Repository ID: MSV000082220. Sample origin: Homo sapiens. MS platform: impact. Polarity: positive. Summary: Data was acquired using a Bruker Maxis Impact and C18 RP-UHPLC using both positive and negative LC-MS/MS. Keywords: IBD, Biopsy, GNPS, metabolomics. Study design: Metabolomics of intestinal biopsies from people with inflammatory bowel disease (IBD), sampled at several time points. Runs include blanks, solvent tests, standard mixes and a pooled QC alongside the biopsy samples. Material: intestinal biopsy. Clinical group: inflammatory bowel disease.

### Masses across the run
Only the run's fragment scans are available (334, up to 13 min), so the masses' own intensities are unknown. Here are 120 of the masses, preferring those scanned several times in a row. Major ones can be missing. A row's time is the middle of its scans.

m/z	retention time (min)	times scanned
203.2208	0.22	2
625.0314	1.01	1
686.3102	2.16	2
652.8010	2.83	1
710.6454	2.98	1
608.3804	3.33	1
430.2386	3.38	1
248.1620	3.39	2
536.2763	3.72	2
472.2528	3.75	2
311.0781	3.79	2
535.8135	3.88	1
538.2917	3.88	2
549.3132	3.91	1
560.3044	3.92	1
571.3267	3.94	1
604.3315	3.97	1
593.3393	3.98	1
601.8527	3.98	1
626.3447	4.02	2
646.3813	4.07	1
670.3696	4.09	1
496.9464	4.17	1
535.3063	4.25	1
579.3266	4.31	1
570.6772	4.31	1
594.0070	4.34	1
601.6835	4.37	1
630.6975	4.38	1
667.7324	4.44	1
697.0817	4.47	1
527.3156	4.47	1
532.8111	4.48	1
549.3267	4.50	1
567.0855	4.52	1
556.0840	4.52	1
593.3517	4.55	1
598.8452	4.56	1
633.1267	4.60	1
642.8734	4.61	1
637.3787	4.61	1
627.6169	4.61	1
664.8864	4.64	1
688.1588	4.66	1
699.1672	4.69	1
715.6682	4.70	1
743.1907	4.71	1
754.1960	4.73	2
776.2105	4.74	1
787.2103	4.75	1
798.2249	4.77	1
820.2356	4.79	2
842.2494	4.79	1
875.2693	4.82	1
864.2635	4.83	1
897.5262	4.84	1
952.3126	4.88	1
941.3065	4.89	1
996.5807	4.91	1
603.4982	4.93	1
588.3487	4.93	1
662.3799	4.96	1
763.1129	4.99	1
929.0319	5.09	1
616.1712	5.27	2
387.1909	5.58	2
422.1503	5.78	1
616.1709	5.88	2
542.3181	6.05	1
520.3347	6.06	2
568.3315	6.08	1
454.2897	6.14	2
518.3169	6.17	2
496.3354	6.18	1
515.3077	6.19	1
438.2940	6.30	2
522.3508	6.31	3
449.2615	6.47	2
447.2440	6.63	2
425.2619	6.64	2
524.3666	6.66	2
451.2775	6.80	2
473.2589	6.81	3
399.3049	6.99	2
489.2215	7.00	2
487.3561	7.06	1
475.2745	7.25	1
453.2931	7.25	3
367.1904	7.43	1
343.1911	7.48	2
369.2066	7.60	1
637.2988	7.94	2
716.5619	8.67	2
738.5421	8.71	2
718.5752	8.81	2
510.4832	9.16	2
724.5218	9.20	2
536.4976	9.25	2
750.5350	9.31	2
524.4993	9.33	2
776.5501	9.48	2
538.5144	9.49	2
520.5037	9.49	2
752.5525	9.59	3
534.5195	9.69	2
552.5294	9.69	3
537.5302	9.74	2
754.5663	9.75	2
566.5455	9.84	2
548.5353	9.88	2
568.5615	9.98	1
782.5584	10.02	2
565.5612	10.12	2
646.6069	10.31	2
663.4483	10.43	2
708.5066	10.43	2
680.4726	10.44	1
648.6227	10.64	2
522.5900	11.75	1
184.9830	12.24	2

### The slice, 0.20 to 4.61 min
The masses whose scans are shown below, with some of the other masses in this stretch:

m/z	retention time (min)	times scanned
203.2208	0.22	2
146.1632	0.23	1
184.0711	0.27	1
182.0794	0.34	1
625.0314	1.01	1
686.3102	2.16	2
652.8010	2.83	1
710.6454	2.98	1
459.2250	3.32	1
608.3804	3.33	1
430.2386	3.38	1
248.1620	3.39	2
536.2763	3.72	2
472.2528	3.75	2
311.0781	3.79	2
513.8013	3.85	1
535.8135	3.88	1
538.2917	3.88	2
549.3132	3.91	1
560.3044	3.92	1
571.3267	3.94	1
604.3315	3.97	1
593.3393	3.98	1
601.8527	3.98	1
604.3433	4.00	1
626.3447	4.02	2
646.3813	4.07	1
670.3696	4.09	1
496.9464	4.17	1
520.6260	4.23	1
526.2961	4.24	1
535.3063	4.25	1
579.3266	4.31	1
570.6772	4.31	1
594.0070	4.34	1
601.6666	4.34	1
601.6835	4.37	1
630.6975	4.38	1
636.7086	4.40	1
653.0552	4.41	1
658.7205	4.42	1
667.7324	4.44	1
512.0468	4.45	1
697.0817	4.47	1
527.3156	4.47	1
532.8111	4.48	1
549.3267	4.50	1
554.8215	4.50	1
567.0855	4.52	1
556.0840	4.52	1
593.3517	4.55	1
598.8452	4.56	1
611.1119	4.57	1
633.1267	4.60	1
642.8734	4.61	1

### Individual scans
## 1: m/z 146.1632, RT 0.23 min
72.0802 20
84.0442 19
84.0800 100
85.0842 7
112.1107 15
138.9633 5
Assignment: The ion is C7H20N3+. Some main peaks are unassigned, so the spectrum may be mixed.

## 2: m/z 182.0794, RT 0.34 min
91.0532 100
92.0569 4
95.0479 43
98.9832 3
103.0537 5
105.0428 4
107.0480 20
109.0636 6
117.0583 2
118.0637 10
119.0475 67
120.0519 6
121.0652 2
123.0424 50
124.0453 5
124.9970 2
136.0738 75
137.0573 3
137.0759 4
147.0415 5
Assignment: Tyrosine, C9H11NO3, [M+H]+, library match (level 2). SMILES NC(Cc1ccc(O)cc1)C(=O)O Isomers are not excluded.
Peak assignments: 91.0532: C7H7+ benzyl/tropylium; 95.0479: C6H7O+ (*c1ccc(O)cc1); 103.0537: C8H7+ (loss of CH5NO3); 107.0480: C7H7O+ hydroxybenzyl; 109.0636: C7H9O+ (*Cc1ccc(O)cc1); 118.0637: C8H8N+ (loss of CH2O2 + H2O); 119.0475: C8H7O+ (loss of CH5NO2); 123.0424: C7H7O2+ (loss of C2H5NO); 136.0738: C8H10NO+ tyrosine immonium; 137.0573: C8H9O2+ (loss of CH3NO); 147.0415: C9H7O2+ (loss of H2O + NH3)

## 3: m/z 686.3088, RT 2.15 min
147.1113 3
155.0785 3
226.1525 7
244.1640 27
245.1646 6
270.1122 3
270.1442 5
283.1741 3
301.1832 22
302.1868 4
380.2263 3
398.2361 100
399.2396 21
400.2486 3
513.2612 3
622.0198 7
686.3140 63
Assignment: Likely formula C29H47N7O10S ([M+H]+, ion C29H48N7O10S+). (p = 0.94).
Possible structures for C29H47N7O10S [M+H]+ (probability): CSCCC(NC(C)=O)C(=O)NC(CC(=O)O)C(=O)N1CCCC1C(=O)NCC(=O)N1CCCC1C(=O)NC(CCCCN)C(=O)O (in silico), p=0.21; not listed, p=0.79
Peak assignments: 226.1525: C11H20N3O2+; 301.1832: C13H25N4O4+; 398.2361: C18H32N5O5+; 686.3140: C29H48N7O10S+ precursor

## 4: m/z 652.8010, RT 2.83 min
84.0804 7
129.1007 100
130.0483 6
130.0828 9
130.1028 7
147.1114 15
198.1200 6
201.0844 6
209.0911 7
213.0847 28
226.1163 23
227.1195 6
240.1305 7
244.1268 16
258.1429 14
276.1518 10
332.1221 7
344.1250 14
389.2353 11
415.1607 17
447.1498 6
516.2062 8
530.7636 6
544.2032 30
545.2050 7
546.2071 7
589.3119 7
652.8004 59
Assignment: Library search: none. No formula scored well. Fragments with one fitting formula: 147.1114 C6H15N2O2+, 130.0483 C5H8NO3+, 84.0804 C5H10N+.

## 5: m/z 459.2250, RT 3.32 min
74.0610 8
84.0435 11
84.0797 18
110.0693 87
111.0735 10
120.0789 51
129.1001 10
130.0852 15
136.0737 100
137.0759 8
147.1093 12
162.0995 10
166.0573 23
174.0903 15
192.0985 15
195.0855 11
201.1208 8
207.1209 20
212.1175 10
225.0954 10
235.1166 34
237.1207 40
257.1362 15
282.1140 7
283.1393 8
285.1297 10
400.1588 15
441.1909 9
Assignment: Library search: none. No formula scored well. Fragments with one fitting formula: 130.0852 C6H12NO2+, 84.0797 C5H10N+, 84.0435 C4H6NO+.

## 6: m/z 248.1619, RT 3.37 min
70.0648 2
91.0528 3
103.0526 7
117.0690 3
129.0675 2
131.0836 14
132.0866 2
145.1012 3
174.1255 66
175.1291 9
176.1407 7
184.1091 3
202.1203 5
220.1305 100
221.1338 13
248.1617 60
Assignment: [M+H]+ of C15H21NO2: Meperidine, CCOC(=O)C1(c2ccccc2)CCN(C)CC1. (p = 0.92).
Possible structures for C15H21NO2 [M+H]+ (probability): Meperidine, CCOC(=O)C1(c2ccccc2)CCN(C)CC1, p=0.92; not listed, p=0.08
Peak assignments: 103.0526: C8H7+; 131.0836: C10H11+; 174.1255: C12H16N+ (*C1(c2ccccc2)CCN(C)CC1); 176.1407: C12H18N+ (*C1(c2ccccc2)CCN(C)CC1); 202.1203: C13H16NO+ (loss of C2H6O); 220.1305: C13H18NO2+ (loss of C2H4); 248.1617: C15H22NO2+ precursor

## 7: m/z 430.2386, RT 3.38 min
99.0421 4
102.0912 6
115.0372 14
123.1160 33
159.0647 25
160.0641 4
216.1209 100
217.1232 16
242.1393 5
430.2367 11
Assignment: [M+H]+ of C21H35NO8, probably COC(=O)CCC(=O)OCCN1C(C)(C)CC(OC(=O)CCC(=O)OC)CC1(C)C. (p = 0.78).
Possible structures for C21H35NO8 [M+H]+ (probability): COC(=O)CCC(=O)OCCN1C(C)(C)CC(OC(=O)CCC(=O)OC)CC1(C)C, p=0.78; not listed, p=0.22
Peak assignments: 99.0421: C5H7O2+; 102.0912: C5H12NO+; 115.0372: C5H7O3+ (*C(=O)CCC(=O)OC); 123.1160: C9H15+; 216.1209: C10H18NO4+; 430.2367: C21H36NO8+ precursor

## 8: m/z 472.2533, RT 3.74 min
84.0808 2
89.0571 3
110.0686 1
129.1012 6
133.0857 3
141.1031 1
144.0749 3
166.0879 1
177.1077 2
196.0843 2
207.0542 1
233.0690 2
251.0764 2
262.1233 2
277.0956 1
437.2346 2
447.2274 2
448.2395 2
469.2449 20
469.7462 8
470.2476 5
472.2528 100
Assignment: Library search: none. No formula scored well. Fragments with one fitting formula: 144.0749 C5H10N3O2+.

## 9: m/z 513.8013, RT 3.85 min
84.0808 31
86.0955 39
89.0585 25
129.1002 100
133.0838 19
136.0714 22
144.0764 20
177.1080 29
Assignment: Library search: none. No formula scored well. Fragments with one fitting formula: 89.0585 C4H9O2+, 86.0955 C5H12N+.

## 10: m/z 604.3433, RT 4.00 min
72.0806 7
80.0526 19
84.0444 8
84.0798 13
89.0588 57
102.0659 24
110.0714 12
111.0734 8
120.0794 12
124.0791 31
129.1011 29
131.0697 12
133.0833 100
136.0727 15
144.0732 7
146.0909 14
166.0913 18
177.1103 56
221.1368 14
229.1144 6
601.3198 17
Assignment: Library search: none. No formula scored well. Fragments with one fitting formula: 120.0794 C8H10N+, 89.0588 C4H9O2+, 84.0798 C5H10N+.

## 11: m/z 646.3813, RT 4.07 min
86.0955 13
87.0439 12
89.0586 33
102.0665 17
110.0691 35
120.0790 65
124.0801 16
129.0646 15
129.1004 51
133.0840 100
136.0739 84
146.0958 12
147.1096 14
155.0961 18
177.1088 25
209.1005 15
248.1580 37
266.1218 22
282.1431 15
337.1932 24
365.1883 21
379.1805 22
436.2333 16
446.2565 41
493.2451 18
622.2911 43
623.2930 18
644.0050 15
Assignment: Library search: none. No formula scored well. Fragments with one fitting formula: 136.0739 C8H10NO+, 129.0646 C5H9N2O2+, 120.0790 C8H10N+, 89.0586 C4H9O2+, 86.0955 C5H12N+.

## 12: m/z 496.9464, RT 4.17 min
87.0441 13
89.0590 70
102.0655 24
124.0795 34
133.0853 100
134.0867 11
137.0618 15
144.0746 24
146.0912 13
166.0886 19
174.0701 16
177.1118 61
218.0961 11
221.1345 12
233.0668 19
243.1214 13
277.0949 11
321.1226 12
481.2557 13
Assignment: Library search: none. No formula scored well. Fragments with one fitting formula: 102.0655 C3H8N3O+, 89.0590 C4H9O2+.

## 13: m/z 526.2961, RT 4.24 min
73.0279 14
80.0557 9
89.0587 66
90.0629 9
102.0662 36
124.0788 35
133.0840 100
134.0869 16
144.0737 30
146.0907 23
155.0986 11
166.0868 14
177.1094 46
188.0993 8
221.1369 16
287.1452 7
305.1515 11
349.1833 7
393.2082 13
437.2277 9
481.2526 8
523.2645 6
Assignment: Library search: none. No formula scored well. Fragments with one fitting formula: 89.0587 C4H9O2+, 73.0279 C3H5O2+.

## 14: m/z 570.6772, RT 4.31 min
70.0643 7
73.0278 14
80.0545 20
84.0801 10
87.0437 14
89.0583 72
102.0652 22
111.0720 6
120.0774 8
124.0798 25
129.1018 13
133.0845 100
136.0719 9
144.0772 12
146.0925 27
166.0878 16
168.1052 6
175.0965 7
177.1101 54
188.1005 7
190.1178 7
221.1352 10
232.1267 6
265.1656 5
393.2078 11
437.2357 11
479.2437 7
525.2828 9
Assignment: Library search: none. No formula scored well. Fragments with one fitting formula: 102.0652 C3H8N3O+, 89.0583 C4H9O2+, 84.0801 C5H10N+, 73.0278 C3H5O2+, 70.0643 C4H8N+.

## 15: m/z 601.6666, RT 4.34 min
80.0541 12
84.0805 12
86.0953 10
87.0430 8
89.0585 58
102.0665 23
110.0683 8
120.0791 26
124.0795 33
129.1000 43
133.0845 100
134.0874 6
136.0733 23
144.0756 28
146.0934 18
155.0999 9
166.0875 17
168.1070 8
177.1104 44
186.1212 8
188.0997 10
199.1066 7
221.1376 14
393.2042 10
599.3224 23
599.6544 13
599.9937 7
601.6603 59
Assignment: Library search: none. No formula scored well. Fragments with one fitting formula: 144.0756 C5H10N3O2+, 120.0791 C8H10N+, 89.0585 C4H9O2+, 87.0430 C4H7O2+, 86.0953 C5H12N+.

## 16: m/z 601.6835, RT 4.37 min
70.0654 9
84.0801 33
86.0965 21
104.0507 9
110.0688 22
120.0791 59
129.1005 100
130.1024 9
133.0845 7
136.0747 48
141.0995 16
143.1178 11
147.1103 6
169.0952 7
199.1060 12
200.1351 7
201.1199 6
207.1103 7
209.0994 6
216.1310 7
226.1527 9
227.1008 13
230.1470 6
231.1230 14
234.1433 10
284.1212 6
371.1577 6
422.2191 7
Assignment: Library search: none. No formula scored well. Fragments with one fitting formula: 169.0952 C8H13N2O2+, 120.0791 C8H10N+, 84.0801 C5H10N+.

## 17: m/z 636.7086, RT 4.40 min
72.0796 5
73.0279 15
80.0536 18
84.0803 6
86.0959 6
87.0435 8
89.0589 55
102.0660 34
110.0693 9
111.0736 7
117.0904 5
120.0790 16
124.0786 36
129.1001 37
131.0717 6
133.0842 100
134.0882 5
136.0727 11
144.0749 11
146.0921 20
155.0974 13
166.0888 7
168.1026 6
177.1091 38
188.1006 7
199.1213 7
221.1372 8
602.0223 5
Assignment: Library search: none. No formula scored well. Fragments with one fitting formula: 144.0749 C5H10N3O2+, 120.0790 C8H10N+, 89.0589 C4H9O2+, 87.0435 C4H7O2+, 86.0959 C5H12N+, 84.0803 C5H10N+, 73.0279 C3H5O2+, 72.0796 C4H10N+.

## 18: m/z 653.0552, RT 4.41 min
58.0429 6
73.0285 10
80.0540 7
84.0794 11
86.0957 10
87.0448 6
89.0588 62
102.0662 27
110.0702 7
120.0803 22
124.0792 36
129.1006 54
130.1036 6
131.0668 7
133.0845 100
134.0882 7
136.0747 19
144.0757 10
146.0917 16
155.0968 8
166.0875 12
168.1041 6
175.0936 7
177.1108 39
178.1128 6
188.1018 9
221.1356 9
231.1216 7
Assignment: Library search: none. No formula scored well. Fragments with one fitting formula: 136.0747 C8H10NO+, 110.0702 C5H8N3+, 89.0588 C4H9O2+, 86.0957 C5H12N+, 84.0794 C5H10N+.

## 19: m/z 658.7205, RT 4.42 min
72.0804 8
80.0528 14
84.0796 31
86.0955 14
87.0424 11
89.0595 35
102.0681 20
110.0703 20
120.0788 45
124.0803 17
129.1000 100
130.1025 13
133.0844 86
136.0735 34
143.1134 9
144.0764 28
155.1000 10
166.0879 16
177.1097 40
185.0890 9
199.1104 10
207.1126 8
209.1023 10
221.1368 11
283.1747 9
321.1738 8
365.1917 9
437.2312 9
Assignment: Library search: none. No formula scored well. Fragments with one fitting formula: 110.0703 C5H8N3+, 86.0955 C5H12N+, 84.0796 C5H10N+, 72.0804 C4H10N+.

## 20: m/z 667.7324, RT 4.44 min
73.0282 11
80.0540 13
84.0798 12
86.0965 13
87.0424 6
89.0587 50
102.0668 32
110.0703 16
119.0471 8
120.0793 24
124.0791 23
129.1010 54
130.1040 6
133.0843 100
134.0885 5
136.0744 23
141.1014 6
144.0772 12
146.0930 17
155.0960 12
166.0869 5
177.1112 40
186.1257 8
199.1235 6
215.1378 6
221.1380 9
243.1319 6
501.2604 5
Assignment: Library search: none. No formula scored well. Fragments with one fitting formula: 136.0744 C8H10NO+, 120.0793 C8H10N+, 110.0703 C5H8N3+, 89.0587 C4H9O2+, 84.0798 C5H10N+.

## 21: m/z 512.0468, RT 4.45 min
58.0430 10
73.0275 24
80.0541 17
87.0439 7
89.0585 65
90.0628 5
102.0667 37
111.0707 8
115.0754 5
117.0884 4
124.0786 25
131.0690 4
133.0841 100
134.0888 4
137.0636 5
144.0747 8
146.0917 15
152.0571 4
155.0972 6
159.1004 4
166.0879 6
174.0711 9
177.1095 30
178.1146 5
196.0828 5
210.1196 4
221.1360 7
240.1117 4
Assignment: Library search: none. No formula scored well. Fragments with one fitting formula: 144.0747 C5H10N3O2+, 89.0585 C4H9O2+, 73.0275 C3H5O2+.

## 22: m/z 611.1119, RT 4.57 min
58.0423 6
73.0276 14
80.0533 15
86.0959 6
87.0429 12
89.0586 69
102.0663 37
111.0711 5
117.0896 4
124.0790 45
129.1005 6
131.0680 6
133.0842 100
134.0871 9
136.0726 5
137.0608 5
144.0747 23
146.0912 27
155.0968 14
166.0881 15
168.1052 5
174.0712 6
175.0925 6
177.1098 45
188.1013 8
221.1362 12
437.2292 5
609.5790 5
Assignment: Best formula C23H25BrF2N8O5 as [M+H]+; not identified further.
Peak assignments: 73.0276: C3H5O2+; 86.0959: C5H12N+; 87.0429: C4H7O2+; 111.0711: C3H9F2N2+; 117.0896: C6H13O2+; 131.0680: C6H11O3+; 144.0747: C5H10N3O2+

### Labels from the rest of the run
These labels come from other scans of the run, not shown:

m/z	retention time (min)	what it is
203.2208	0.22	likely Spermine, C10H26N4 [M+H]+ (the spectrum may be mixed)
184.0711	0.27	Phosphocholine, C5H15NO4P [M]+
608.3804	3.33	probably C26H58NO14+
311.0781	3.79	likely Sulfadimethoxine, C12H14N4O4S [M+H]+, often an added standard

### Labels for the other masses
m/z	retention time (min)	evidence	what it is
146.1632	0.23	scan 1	probably C7H20N3+ (the spectrum may be mixed)
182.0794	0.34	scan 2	putatively Tyrosine, C9H11NO3 [M+H]+
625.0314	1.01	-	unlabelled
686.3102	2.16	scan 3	probably C29H47N7O10S [M+H]+
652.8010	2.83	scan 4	unlabelled
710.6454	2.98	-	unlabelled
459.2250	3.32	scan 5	unlabelled
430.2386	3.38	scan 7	likely COC(=O)CCC(=O)OCCN1C(C)(C)CC(OC(=O)CCC(=O)OC)CC1(C)C, C21H35NO8 [M+H]+, usually a lab contaminant
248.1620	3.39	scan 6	Meperidine, C15H21NO2 [M+H]+
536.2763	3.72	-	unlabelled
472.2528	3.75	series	probably an ethoxylated polymer, in a series with steps of C2H4O
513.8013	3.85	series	probably an ethoxylated polymer, in a series with steps of C2H4O
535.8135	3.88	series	probably an ethoxylated polymer, in a series with steps of C2H4O
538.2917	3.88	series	probably an ethoxylated polymer, in a series with steps of C2H4O
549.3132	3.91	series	probably an ethoxylated polymer, in a series with steps of C2H4O
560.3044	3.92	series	probably an ethoxylated polymer, in a series with steps of C2H4O
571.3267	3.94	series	probably an ethoxylated polymer, in a series with steps of C2H4O
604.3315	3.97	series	probably an ethoxylated polymer, in a series with steps of C2H4O
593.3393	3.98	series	probably an ethoxylated polymer, in a series with steps of C2H4O
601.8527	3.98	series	probably an ethoxylated polymer, in a series with steps of C2H4O
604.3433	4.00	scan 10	unlabelled
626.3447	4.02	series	probably an ethoxylated polymer, in a series with steps of C2H4O
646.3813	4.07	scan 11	unlabelled
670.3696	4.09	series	probably an ethoxylated polymer, in a series with steps of C2H4O
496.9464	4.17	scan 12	unlabelled
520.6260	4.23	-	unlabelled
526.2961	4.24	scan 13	unlabelled
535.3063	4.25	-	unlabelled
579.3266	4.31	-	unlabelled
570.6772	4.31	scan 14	unlabelled
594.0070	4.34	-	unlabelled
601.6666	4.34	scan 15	unlabelled
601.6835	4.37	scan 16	unlabelled
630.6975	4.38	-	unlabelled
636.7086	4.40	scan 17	unlabelled
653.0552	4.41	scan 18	unlabelled
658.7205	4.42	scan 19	unlabelled
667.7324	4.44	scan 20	unlabelled
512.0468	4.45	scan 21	unlabelled
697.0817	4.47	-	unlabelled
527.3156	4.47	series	probably an ethoxylated polymer, in a series with steps of C2H4O
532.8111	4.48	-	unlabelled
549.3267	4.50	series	probably an ethoxylated polymer, in a series with steps of C2H4O
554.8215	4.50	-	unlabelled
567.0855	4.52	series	probably an ethoxylated polymer, in a series with steps of C2H4O
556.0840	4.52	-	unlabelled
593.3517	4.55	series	probably an ethoxylated polymer, in a series with steps of C2H4O
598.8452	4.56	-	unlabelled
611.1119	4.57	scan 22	probably C23H25BrF2N8O5 [M+H]+
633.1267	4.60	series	probably an ethoxylated polymer, in a series with steps of C2H4O
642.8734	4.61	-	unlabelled